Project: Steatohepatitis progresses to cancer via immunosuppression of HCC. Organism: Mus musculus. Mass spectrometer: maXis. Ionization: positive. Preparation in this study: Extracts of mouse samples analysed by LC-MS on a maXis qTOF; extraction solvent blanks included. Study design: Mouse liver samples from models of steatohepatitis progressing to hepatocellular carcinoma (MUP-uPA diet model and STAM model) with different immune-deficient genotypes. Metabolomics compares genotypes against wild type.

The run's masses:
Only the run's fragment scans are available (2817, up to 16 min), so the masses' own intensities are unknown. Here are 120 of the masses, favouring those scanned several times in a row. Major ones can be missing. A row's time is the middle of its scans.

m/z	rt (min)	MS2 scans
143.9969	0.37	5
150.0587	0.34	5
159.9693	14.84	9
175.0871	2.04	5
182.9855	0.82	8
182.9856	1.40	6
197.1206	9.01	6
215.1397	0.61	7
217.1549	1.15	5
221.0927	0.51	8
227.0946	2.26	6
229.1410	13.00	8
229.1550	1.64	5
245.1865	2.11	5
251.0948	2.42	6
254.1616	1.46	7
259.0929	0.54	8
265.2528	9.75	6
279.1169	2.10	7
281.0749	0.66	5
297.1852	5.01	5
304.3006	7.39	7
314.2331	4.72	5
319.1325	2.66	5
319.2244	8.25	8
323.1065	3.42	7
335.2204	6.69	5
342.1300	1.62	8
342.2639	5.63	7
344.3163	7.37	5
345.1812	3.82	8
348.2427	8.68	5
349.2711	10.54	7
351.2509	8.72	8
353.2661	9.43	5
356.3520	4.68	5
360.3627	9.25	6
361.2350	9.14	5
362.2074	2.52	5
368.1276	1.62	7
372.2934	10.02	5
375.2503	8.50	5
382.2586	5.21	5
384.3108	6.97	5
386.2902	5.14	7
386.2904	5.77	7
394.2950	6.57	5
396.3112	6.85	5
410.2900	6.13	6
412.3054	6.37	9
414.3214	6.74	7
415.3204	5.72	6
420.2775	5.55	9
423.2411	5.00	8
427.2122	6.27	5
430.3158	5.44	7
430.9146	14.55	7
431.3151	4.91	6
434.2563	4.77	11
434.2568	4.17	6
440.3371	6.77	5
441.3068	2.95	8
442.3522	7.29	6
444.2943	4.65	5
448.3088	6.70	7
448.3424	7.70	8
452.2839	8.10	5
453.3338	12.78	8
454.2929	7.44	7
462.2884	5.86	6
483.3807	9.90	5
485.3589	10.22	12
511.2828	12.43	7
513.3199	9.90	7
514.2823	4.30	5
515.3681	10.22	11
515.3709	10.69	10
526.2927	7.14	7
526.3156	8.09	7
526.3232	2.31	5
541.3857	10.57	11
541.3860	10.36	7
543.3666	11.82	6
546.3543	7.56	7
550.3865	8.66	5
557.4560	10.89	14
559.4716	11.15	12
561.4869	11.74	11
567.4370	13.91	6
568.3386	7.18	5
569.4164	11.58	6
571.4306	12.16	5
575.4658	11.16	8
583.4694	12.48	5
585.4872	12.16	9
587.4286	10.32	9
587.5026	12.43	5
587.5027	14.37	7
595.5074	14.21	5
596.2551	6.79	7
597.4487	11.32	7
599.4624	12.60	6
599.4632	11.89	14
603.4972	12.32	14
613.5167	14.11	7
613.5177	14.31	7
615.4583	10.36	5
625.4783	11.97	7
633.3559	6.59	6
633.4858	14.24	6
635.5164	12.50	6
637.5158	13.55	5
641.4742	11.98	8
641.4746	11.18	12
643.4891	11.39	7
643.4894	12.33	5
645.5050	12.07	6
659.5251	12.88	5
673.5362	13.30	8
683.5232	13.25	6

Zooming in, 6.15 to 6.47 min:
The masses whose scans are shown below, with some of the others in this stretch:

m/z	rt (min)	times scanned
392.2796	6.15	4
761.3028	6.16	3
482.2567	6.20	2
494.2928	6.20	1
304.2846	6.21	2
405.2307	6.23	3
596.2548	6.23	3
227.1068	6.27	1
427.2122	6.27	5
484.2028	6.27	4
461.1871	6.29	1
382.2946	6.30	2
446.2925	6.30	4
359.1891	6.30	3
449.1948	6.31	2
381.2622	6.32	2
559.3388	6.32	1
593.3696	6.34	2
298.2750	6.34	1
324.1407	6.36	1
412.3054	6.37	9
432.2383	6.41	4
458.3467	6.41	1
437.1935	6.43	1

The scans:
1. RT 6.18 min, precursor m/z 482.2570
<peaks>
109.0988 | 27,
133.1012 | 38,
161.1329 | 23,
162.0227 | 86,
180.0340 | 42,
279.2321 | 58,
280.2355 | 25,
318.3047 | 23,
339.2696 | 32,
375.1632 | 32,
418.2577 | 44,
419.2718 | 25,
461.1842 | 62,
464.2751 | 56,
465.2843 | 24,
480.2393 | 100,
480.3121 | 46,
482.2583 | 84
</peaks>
Small ions: 161.1329 C12H17+, 133.1012 C10H13+.

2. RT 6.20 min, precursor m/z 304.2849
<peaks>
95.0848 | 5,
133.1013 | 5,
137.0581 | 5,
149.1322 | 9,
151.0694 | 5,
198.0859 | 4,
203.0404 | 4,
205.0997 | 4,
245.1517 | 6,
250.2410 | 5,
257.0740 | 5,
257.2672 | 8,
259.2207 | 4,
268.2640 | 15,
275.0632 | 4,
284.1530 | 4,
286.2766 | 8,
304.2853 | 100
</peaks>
Ion formula C17H38NO3+; adduct and structure open.

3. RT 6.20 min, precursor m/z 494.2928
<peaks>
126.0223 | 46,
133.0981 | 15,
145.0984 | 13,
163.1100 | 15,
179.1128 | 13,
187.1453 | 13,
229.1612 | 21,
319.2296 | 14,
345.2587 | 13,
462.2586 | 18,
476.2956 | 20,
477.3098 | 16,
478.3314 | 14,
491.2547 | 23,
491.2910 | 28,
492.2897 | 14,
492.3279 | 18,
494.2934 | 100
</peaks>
Tentative composition C27H44NO5S+.

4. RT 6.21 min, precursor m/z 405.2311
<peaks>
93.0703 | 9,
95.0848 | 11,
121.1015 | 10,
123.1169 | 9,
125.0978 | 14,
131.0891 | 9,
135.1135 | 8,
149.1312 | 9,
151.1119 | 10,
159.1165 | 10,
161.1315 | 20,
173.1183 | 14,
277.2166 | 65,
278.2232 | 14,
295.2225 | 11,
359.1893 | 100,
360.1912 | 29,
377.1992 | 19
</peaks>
Tentative composition C20H37O6S+. This ion alone may not settle the call.
Peak formulas, by exact mass: 377.1992 = C18H33O6S+ (loss of C2H4) | 359.1893 = C18H31O5S+ (loss of C2H6O) | 278.2232 = C18H30O2+• | 277.2166 = C18H29O2+ | 161.1315 = C12H17+ | 159.1165 = C12H15+ | 151.1119 = C10H15O+ | 131.0891 = C7H15S+ | 123.1169 = C9H15+ | 121.1015 = C9H13+ | 95.0848 = C7H11+ | 93.0703 = C7H9+

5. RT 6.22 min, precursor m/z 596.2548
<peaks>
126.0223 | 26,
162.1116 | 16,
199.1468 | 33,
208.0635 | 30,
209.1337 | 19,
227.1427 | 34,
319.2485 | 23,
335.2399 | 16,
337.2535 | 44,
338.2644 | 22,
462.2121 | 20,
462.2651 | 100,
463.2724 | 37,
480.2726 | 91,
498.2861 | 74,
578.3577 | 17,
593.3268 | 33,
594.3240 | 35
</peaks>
[M+H]+ of C26H45NO10S2; a weak lead is 3-Sulfocholyltaurine, CC(CCC(=O)NCCS(=O)(=O)O)C1CCC2C3C(O)CC4CC(OS(=O)(=O)O)CCC4(C)C3CC(O)C12C or something close to it. Likely class: Steroids and steroid derivatives.
Peak formulas, by exact mass: 463.2724 = C23H43O7S+ | 462.2121 = C25H36NO3S2+ | 337.2535 = C24H33O+ | 335.2399 = C21H35OS+ | 227.1427 = C16H19O+ | 209.1337 = C16H17+ | 208.0635 = C7H14NO4S+ | 162.1116 = C7H16NO3+ | 126.0223 = C2H8NO3S+
Chance of each structure for C26H45NO10S2 [M+H]+: 3-Sulfocholyltaurine, CC(CCC(=O)NCCS(=O)(=O)O)C1CCC2C3C(O)CC4CC(OS(=O)(=O)O)CCC4(C)C3CC(O)C12C 19% | CC(CCC(=O)NCCS(=O)(=O)O)C1CCC2C3C(OS(=O)(=O)O)CC4CC(O)CCC4(C)C3CC(O)C12C 7% | other 74%

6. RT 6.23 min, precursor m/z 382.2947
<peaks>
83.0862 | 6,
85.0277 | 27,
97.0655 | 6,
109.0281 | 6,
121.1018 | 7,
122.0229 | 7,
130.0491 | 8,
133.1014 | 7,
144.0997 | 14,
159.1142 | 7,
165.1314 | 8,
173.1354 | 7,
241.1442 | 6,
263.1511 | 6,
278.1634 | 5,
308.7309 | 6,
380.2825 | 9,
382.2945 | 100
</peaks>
Tentative composition C22H40NO4+.

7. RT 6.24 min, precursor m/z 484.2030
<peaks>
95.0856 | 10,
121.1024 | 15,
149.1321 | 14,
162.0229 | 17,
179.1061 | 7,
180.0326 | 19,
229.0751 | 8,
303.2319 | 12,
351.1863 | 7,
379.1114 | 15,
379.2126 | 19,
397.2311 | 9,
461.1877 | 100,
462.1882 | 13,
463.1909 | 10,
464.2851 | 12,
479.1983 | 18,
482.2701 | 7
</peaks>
Small ions: 149.1321 C11H17+, 95.0856 C7H11+.

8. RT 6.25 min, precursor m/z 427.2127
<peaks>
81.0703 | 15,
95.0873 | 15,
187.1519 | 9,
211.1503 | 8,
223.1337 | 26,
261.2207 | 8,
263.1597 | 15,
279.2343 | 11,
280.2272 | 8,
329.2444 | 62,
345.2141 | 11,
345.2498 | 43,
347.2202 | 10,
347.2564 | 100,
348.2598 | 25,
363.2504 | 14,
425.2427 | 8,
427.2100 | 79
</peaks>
Tentative composition C20H36NaO6S+. A better scan would help confirm this.
Peak formulas, by exact mass: 427.2100 = C20H36NaO6S+ (precursor) | 363.2504 = C20H36NaO4+ (loss of O2S) | 347.2564 = C20H36NaO3+ (loss of SO3) | 347.2202 = C19H32NaO4+ (loss of CH4O2S) | 329.2444 = C20H34NaO2+ (loss of H2O4S) | 261.2207 = C18H29O+ | 223.1337 = C13H19O3+ | 187.1519 = C11H23S+ | 81.0703 = C6H9+

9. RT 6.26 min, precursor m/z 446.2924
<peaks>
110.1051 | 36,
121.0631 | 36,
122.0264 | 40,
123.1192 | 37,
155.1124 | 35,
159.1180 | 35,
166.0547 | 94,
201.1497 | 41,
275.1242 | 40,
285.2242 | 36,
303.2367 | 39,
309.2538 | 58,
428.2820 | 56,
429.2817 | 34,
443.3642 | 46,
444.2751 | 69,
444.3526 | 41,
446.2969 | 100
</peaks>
Losses from the precursor: H2O to 428.2820.

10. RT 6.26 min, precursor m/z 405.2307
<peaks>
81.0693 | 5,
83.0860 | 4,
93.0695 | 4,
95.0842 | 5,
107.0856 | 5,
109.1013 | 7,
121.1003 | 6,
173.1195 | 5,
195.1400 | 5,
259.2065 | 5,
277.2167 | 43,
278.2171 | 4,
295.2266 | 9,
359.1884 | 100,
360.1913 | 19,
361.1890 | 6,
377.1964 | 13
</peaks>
Tentative composition C20H37O6S+. This ion alone may not settle the call.
Peak formulas, by exact mass: 359.1884 = C18H31O5S+ (loss of C2H6O) | 295.2266 = C18H31O3+ | 277.2167 = C18H29O2+ | 259.2065 = C18H27O+ | 121.1003 = C9H13+ | 109.1013 = C8H13+ | 107.0856 = C8H11+ | 93.0695 = C7H9+ | 83.0860 = C6H11+ | 81.0693 = C6H9+

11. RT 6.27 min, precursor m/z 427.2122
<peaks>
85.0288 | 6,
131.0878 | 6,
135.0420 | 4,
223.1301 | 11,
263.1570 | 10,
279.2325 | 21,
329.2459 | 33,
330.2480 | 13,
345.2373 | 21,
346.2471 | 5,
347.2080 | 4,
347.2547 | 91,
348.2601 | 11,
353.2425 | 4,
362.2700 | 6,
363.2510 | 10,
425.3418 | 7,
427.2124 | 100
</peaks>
Tentative composition C20H36NaO6S+.
Peak formulas, by exact mass: 427.2124 = C20H36NaO6S+ (precursor) | 363.2510 = C20H36NaO4+ (loss of O2S) | 347.2547 = C20H36NaO3+ (loss of SO3) | 329.2459 = C20H34NaO2+ (loss of H2O4S) | 279.2325 = C18H31O2+ | 223.1301 = C11H20NaO3+ | 135.0420 = C6H8NaO2+ | 85.0288 = C4H5O2+

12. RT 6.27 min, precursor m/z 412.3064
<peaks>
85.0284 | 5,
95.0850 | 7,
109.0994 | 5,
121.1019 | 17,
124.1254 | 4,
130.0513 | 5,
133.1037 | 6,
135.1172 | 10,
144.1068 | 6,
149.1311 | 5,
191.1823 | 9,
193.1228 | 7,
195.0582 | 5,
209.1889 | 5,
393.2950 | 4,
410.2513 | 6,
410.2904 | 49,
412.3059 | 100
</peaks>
Tentative composition C23H42NO5+.

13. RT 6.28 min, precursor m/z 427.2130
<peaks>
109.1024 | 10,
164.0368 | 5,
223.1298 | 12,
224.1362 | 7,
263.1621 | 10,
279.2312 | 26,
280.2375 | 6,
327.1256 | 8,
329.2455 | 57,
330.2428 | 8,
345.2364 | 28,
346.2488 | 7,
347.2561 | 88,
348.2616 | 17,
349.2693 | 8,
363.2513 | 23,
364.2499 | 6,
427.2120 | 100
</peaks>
Tentative composition C20H36NaO6S+.
Peak formulas, by exact mass: 427.2120 = C20H36NaO6S+ (precursor) | 363.2513 = C20H36NaO4+ (loss of O2S) | 347.2561 = C20H36NaO3+ (loss of SO3) | 329.2455 = C20H34NaO2+ (loss of H2O4S) | 327.1256 = C14H24NaO5S+ | 279.2312 = C18H31O2+ | 263.1621 = C14H24NaO3+ | 223.1298 = C11H20NaO3+

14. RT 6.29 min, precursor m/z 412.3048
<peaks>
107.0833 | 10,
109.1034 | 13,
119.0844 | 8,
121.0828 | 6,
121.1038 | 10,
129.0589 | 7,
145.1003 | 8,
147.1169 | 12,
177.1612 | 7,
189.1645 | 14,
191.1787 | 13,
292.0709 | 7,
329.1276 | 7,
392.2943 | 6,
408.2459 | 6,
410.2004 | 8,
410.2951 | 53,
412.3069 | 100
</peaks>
Tentative composition C23H42NO5+.

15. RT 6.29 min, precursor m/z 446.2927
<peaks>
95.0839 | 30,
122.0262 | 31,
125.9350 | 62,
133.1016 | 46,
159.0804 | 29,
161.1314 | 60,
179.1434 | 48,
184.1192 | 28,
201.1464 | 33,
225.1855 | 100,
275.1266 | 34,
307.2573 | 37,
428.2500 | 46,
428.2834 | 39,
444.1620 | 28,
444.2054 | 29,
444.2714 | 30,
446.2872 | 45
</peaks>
Losses from the precursor: H2O to 428.2834. Small ions: 133.1016 C10H13+.

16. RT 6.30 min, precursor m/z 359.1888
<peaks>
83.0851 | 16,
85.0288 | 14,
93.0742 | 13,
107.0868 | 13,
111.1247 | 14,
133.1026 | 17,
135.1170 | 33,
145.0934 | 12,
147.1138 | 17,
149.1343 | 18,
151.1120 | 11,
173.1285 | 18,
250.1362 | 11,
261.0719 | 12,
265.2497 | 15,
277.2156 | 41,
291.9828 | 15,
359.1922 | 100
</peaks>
Small ions: 151.1120 C10H15O+, 135.1170 C10H15+, 85.0288 C4H5O2+, 83.0851 C6H11+.

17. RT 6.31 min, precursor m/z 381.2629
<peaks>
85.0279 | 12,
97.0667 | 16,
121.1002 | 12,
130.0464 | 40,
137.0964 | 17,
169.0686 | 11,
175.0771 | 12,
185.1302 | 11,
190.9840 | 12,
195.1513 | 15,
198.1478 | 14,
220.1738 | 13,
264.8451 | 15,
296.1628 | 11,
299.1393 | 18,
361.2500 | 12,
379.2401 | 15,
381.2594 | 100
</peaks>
Small ions: 137.0964 C9H13O+, 85.0279 C4H5O2+.

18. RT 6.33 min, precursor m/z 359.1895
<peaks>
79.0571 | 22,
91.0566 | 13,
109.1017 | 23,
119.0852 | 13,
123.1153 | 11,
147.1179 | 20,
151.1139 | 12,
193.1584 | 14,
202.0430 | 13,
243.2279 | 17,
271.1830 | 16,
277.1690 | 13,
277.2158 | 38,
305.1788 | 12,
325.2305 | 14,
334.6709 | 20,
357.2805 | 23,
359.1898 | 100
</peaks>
Small ions: 119.0852 C9H11+, 109.1017 C8H13+.

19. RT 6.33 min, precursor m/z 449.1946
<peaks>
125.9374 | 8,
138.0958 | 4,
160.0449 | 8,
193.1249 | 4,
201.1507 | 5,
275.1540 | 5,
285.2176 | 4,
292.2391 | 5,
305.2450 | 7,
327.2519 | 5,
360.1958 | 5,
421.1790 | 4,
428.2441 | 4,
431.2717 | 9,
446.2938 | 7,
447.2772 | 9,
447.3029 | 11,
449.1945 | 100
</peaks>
Unassigned.

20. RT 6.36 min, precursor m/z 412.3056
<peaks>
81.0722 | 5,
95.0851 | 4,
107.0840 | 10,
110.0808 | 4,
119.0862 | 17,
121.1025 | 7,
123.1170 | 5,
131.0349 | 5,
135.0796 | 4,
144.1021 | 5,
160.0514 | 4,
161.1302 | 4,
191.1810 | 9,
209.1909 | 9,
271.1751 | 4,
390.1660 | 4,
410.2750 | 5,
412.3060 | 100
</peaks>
Tentative composition C23H42NO5+.

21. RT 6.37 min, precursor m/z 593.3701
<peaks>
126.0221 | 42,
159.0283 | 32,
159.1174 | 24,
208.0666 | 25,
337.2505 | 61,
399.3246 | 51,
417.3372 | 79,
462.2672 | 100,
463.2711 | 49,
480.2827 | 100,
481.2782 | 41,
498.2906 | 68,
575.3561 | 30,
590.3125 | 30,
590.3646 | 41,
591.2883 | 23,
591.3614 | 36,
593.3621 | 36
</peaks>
Losses from the precursor: C6H8O6 to 417.3372. Small ions: 159.1174 C12H15+.

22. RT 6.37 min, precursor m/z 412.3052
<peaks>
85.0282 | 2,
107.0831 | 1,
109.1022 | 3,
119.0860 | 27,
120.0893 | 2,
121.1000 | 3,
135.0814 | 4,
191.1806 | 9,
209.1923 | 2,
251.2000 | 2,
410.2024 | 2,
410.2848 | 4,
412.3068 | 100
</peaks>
Tentative composition C23H42NO5+. A better scan would help confirm this.
Peak formulas, by exact mass: 412.3068 = C23H42NO5+ (precursor) | 251.2000 = C16H27O2+ | 135.0814 = C9H11O+ | 119.0860 = C9H11+ | 109.1022 = C8H13+ | 85.0282 = C4H5O2+

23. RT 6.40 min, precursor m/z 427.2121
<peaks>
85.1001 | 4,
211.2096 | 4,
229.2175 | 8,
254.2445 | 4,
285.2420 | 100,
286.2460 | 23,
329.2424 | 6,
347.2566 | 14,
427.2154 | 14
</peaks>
Tentative composition C20H36NaO6S+. A better scan would help confirm this.
Peak formulas, by exact mass: 427.2154 = C20H36NaO6S+ (precursor) | 347.2566 = C20H36NaO3+ (loss of SO3) | 285.2420 = C17H33O3+ | 229.2175 = C14H29O2+

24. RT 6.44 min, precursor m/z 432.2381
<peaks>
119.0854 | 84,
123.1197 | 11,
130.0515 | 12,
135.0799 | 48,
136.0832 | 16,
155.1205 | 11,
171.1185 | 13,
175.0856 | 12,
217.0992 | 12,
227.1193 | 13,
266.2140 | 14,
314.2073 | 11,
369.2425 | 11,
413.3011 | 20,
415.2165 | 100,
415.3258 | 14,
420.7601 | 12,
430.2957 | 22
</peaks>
Tentative composition C24H34NO6+.

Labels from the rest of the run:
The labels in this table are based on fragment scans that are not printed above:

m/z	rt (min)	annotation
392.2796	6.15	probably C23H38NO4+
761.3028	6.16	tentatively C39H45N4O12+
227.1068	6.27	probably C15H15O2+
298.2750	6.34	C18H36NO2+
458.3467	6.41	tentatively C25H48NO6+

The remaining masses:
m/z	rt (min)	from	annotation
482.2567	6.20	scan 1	unknown
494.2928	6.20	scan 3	tentatively C27H44NO5S+
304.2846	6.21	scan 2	probably C17H38NO3+
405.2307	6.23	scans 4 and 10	tentatively C20H37O6S+
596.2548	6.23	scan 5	tentatively 3-Sulfocholyltaurine or an isomer, C26H45NO10S2 [M+H]+
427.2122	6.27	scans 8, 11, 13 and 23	tentatively C20H36NaO6S+
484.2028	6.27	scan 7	unknown
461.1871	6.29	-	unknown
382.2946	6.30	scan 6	tentatively C22H40NO4+
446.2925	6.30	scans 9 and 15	unknown
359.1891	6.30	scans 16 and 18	unknown
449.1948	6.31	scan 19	unknown
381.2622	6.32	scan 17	unknown
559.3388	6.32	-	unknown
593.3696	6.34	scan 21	unknown
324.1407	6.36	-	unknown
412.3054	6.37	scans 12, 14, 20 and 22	tentatively C23H42NO5+
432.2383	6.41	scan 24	tentatively C24H34NO6+
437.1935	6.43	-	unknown